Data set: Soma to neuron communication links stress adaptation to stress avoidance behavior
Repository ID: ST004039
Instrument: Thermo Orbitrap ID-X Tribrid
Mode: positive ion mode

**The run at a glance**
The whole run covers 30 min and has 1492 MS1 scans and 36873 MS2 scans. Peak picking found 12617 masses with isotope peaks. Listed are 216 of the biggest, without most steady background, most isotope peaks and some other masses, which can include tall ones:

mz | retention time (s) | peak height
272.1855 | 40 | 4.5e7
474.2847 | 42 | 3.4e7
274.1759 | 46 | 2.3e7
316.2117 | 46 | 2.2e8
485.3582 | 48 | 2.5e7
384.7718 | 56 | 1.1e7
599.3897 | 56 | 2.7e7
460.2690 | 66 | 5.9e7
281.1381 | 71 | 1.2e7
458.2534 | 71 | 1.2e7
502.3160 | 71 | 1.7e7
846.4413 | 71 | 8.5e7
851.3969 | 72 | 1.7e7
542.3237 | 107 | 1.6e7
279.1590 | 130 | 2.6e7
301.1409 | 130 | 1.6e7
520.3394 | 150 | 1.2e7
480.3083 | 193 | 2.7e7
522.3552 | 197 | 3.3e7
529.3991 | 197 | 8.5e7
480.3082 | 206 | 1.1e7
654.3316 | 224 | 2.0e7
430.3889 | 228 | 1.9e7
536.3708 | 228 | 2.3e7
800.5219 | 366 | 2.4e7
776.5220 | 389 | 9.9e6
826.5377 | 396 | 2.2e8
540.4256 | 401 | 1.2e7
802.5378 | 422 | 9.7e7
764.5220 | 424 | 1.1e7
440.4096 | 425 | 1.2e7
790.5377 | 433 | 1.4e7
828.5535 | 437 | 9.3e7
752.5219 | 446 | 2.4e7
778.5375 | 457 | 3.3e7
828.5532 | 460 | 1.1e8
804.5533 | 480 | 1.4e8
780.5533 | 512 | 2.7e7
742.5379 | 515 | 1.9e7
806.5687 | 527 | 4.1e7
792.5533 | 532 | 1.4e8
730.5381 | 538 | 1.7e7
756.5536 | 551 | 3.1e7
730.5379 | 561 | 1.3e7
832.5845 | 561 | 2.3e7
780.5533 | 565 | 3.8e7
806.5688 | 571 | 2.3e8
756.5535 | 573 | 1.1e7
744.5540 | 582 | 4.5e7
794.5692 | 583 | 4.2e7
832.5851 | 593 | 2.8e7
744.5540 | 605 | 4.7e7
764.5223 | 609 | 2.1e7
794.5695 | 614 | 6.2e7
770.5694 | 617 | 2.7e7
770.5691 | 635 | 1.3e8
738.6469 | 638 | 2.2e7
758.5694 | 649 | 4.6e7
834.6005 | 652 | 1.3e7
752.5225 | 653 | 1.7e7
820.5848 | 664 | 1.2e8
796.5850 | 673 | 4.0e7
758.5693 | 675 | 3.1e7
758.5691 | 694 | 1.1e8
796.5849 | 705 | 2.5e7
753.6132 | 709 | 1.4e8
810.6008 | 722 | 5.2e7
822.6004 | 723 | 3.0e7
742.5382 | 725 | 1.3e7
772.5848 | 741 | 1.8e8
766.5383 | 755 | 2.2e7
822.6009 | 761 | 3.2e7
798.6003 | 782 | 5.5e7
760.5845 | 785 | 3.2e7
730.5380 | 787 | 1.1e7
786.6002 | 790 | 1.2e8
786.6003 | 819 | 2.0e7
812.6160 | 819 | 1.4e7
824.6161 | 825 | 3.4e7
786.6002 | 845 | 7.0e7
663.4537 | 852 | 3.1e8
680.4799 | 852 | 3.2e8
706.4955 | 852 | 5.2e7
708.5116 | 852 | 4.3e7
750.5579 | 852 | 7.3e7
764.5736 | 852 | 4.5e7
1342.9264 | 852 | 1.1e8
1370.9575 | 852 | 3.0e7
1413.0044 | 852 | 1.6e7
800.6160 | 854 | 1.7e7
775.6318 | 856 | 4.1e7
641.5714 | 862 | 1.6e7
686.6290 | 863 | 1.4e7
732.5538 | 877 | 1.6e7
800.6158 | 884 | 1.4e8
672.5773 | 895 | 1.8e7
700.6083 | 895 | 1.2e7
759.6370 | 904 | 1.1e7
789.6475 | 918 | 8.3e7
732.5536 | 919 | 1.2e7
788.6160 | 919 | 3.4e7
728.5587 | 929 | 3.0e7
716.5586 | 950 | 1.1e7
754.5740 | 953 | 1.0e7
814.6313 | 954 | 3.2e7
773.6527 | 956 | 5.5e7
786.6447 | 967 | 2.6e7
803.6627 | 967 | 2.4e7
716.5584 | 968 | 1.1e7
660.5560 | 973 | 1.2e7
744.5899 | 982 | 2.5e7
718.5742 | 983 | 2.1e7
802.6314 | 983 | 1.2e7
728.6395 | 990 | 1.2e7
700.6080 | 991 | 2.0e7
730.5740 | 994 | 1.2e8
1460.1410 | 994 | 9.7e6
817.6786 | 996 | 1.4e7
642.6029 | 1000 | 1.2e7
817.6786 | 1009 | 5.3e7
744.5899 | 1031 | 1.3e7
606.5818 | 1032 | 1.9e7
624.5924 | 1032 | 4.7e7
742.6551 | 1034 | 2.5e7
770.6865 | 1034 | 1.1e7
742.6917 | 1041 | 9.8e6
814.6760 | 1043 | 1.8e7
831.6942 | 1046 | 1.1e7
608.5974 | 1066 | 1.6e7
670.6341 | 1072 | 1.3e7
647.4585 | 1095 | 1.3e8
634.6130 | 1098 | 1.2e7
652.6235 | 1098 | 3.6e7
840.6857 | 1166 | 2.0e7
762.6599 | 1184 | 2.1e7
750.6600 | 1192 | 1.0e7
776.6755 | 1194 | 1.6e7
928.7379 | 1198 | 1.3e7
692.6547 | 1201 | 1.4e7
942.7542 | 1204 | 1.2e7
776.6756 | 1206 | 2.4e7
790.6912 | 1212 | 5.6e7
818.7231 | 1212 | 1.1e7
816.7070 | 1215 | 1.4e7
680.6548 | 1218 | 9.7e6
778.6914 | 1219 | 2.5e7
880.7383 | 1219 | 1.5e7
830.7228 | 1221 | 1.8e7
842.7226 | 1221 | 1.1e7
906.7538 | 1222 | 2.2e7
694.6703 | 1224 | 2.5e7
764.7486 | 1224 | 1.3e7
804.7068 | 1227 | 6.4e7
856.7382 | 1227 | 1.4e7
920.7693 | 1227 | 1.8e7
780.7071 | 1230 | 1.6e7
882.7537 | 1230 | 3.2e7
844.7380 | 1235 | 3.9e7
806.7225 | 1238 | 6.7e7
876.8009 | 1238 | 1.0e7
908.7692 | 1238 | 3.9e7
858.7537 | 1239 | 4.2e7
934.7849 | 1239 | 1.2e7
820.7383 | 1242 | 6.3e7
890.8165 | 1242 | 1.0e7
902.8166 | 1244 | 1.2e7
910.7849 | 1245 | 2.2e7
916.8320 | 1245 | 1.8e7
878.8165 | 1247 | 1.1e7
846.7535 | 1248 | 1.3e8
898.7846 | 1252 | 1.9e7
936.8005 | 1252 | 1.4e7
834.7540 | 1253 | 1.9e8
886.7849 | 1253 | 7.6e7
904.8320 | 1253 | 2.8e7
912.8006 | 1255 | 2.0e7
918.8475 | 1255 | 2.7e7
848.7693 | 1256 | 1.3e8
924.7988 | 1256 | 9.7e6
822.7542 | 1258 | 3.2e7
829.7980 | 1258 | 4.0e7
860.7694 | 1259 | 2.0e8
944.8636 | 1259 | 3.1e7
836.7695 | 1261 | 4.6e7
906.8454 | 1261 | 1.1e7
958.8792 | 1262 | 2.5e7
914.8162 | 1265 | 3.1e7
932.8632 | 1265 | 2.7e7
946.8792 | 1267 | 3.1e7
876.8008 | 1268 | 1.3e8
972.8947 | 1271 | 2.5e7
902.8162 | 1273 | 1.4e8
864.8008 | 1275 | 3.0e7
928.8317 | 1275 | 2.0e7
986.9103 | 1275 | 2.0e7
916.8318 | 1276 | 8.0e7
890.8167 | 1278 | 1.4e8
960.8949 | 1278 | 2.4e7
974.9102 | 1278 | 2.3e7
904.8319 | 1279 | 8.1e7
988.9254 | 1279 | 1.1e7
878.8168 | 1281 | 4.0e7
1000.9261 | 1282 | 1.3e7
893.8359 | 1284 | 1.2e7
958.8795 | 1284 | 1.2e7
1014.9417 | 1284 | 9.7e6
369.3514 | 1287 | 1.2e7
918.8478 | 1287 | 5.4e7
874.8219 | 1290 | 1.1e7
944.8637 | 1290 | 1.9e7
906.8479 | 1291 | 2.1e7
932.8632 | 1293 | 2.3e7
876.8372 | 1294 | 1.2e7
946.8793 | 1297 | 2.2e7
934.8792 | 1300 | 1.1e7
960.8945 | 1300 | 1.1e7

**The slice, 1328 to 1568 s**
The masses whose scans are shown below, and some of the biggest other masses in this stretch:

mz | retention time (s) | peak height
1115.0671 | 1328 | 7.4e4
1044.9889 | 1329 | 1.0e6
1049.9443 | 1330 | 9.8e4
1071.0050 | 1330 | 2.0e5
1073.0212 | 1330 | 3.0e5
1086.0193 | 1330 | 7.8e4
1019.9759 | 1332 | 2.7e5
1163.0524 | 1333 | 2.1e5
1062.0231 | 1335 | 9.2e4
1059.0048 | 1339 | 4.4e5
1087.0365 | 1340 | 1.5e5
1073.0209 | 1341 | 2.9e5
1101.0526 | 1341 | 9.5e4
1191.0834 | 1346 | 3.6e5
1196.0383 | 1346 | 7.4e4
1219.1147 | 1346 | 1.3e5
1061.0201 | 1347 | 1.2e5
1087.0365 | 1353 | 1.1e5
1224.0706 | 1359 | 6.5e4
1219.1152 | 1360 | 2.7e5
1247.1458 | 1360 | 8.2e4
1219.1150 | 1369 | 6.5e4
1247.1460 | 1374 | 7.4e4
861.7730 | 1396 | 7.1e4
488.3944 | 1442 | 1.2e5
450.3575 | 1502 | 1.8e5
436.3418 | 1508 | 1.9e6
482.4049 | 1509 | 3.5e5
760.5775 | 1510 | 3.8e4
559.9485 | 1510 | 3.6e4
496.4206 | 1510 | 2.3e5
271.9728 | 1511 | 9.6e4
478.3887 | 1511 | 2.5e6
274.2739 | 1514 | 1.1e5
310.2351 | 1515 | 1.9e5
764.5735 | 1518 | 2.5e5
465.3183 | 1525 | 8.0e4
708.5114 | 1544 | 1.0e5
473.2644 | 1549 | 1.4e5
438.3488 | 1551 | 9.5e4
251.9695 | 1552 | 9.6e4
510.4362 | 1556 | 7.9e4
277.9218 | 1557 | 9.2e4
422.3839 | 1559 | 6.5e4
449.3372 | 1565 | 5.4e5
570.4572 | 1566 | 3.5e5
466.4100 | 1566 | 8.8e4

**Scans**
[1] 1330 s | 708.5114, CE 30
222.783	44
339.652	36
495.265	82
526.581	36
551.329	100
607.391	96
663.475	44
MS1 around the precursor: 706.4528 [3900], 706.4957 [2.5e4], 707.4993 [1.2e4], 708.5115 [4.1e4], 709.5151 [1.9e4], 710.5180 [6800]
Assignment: Ion formula probably C49H67NNaO+. A better scan would help confirm this.

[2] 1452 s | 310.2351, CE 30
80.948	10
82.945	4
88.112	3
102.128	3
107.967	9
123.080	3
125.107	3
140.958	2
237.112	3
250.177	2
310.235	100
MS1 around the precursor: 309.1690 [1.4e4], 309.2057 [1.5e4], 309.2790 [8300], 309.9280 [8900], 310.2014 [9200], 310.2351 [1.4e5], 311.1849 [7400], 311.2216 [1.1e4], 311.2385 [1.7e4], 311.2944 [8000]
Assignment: Composition C16H33NNaO3+; not identified further. This ion alone may not settle the call.

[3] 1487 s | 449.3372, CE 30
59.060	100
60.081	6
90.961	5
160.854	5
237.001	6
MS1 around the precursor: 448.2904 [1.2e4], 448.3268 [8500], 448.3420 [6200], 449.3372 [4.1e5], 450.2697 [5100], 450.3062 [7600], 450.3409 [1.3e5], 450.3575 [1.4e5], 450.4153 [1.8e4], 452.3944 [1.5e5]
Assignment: Ion formula probably C26H45N2O4+.

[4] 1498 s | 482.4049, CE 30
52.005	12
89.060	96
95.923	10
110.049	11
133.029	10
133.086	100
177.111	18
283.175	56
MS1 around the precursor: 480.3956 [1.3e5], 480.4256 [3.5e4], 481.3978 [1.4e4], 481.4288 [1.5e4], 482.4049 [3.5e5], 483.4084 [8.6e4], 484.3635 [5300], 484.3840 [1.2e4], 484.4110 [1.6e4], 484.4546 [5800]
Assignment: Likely formula C25H52O7 ([M+NH4]+, ion C25H56NO7+).
Chance of each structure for C25H52O7 [M+NH4]+: CCCCCCCCCCCCCOCCOCCOCCOCCOCCOCCO, p=0.28 | CCCCCCCCCCCC(C)OCCOCCOCCOCCOCCOCCO (in silico), p=0.06 | something else, p=0.66

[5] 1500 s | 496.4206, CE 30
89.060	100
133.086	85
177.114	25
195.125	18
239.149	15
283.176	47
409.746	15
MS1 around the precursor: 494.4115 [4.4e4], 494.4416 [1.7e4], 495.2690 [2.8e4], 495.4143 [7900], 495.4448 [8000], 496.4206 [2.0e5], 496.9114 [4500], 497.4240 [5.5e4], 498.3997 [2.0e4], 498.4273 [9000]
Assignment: Composition C26H58NO7+; not identified further. Likely class: Organooxygen compounds.

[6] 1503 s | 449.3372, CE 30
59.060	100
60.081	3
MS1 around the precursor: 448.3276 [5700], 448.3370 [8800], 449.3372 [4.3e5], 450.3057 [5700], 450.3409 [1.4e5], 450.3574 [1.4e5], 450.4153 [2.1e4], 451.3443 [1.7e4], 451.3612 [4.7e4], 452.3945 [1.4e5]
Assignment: Composition C26H45N2O4+; not identified further.

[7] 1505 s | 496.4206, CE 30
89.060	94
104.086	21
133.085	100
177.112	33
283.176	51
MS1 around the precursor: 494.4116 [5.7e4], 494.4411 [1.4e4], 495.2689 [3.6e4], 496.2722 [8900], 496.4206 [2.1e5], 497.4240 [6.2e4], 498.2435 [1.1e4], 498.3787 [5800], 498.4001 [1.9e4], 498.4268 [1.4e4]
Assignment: Likely formula C26H54O7 ([M+NH4]+, ion C26H58NO7+). Likely class: Organooxygen compounds.

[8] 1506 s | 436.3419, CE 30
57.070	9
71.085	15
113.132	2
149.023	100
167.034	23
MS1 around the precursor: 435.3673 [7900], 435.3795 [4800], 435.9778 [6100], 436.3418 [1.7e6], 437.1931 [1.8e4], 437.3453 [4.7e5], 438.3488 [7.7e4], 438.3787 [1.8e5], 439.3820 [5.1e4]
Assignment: Likely formula C26H42O4 ([M+NH4]+, ion C26H46NO4+). Likely class: Benzene and substituted derivatives.

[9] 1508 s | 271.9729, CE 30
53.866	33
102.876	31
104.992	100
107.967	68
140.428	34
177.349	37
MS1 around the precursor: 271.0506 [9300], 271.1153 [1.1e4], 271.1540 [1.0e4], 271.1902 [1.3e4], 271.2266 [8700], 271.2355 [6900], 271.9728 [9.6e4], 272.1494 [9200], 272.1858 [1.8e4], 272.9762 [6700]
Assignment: Probably not a sample metabolite as such: salt cluster ion, C4H6NO7Na4+. A better scan would help confirm this.

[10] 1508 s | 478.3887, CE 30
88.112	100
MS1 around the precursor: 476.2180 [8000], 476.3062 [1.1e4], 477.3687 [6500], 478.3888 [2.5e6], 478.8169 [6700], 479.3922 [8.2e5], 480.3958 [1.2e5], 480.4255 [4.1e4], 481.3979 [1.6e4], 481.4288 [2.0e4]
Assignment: Composition C29H52NO4+; not identified further. Likely class: Steroids and steroid derivatives. A better scan would help confirm this.

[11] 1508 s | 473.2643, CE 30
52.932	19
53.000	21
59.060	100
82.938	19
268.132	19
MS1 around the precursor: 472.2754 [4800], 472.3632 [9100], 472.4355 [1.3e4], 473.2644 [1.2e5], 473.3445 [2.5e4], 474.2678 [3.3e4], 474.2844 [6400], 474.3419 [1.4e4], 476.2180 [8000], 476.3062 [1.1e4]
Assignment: Fragments: 268.132 C17H18NO2+, 59.060 C2H7N2+. Ion formula probably C26H37N2O6+.

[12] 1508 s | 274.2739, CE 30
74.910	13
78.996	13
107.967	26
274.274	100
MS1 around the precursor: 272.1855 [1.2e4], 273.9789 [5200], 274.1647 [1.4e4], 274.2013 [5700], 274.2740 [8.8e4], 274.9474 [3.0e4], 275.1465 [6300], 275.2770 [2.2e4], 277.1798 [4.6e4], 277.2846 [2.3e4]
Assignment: Ion formula probably C16H36NO2+.

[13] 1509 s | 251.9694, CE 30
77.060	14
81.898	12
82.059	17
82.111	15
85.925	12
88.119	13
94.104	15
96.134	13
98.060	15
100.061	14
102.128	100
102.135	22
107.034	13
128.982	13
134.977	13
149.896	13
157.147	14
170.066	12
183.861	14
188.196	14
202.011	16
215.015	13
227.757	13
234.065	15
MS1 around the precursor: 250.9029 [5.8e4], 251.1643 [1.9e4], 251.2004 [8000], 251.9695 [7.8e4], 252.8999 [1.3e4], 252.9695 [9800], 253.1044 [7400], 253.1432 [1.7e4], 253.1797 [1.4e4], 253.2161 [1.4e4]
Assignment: No formula scored well. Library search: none.

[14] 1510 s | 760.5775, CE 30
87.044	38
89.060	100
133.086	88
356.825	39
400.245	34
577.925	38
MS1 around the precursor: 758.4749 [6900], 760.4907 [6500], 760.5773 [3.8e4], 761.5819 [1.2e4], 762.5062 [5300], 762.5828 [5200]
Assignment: Peaks explained: 133.086 C6H13O3+, 89.060 C4H9O2+, 87.044 C4H7O2+. Ion formula probably C38H82NO13+.
Chance of each structure for C38H78O13 [M+NH4]+: CCCCCCCCCCCCCCOCCOCCOCCOCCOCCOCCOCCOCCOCCOCCOCCOCCO, p=0.22 | something else, p=0.78

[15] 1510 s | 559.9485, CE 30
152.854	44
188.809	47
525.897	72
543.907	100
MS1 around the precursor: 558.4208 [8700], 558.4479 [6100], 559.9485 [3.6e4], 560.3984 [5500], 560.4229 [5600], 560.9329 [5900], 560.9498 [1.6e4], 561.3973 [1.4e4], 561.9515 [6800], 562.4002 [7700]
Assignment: Likely inorganic or metal-containing ion.

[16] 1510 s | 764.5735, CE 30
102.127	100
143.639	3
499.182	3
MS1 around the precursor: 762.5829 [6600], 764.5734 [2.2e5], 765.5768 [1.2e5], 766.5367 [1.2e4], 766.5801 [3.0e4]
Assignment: Ion formula probably C37H82NO14+. This ion alone may not settle the call.

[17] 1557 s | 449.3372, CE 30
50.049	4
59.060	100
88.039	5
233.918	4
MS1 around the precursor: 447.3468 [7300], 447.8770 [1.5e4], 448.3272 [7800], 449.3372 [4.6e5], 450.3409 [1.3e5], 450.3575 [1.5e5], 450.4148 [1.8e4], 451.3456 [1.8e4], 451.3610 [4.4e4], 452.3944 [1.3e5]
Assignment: Assigned product ions: 88.039 C3H6NO2+, 59.060 C2H7N2+. Composition C26H45N2O4+; not identified further.

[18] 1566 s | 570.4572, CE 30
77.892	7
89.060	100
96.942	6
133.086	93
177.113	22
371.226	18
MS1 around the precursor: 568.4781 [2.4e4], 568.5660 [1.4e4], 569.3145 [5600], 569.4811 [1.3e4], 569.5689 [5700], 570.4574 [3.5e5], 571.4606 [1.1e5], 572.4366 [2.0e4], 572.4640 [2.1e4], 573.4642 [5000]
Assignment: Likely formula C29H60O9 ([M+NH4]+, ion C29H64NO9+). Likely class: Organooxygen compounds.
Chance of each structure for C29H60O9 [M+NH4]+: CCCCCCCCCCCC(C)OCCOCCOCCOCCOCCOCCOCCOCCO, p=0.26 | CCCCCCCCCCCCCOCCOCCOCCOCCOCCOCCOCCOCCO, p=0.14 | CCCCCCCCCCC(CC)OCCOCCOCCOCCOCCOCCOCCOCCO (in silico), p=0.04 | CCCCCCC(CCCCCC)OCCOCCOCCOCCOCCOCCOCCOCCO (in silico), p=0.03 | something else, p=0.53

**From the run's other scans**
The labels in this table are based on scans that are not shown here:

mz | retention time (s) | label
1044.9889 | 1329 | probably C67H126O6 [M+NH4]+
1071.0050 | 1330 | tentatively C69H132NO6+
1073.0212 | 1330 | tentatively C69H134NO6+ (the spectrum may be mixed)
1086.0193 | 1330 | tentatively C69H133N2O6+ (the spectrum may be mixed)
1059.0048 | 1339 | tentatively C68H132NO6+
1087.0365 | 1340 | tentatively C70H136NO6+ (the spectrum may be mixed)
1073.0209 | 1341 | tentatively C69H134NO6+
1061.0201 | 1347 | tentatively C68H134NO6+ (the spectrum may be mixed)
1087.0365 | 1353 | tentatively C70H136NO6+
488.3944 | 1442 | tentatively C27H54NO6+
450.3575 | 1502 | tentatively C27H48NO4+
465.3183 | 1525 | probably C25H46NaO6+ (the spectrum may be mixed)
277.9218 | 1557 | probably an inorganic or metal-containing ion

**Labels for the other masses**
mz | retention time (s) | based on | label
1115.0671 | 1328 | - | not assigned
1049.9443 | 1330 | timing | probably [M+Na]+ of the molecule that gives 1044.9889 (C67H126O6)
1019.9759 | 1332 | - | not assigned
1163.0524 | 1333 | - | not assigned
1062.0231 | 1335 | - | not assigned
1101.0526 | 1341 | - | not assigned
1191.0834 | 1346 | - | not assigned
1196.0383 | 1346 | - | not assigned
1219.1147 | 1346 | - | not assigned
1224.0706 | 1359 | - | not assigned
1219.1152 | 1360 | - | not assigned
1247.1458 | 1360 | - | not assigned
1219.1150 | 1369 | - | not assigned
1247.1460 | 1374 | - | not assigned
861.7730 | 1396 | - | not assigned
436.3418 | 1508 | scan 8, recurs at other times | probably C26H42O4 [M+NH4]+ (perhaps background, or a peak's tail)
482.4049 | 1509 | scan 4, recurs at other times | probably C25H52O7 [M+NH4]+ (perhaps background, or a peak's tail)
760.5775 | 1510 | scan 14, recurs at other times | tentatively C38H82NO13+ (perhaps background, or a peak's tail)
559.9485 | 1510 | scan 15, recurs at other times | probably an inorganic or metal-containing ion (perhaps background, or a peak's tail)
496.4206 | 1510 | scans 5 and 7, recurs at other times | probably C26H54O7 [M+NH4]+ (perhaps background, or a peak's tail)
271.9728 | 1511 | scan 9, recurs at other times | probably a salt cluster ion (perhaps background, or a peak's tail)
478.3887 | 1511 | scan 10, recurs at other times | probably C29H52NO4+ (perhaps background, or a peak's tail)
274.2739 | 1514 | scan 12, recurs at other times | tentatively C16H36NO2+ (perhaps background, or a peak's tail)
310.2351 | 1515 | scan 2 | probably C16H33NNaO3+
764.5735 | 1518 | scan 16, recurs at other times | tentatively C37H82NO14+ (perhaps background, or a peak's tail)
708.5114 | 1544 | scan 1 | tentatively C49H67NNaO+
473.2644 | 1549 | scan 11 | tentatively C26H37N2O6+
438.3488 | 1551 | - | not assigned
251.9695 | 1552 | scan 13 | not assigned
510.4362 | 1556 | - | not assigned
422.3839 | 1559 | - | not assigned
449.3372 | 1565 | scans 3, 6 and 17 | tentatively C26H45N2O4+
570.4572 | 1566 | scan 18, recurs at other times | probably C29H60O9 [M+NH4]+ (perhaps background, or a peak's tail)
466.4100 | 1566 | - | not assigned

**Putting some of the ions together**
- At 1329 s, 2 masses probably come from one molecule, C67H126O6: 1044.9889 [M+NH4]+ and 1049.9443 [M+Na]+.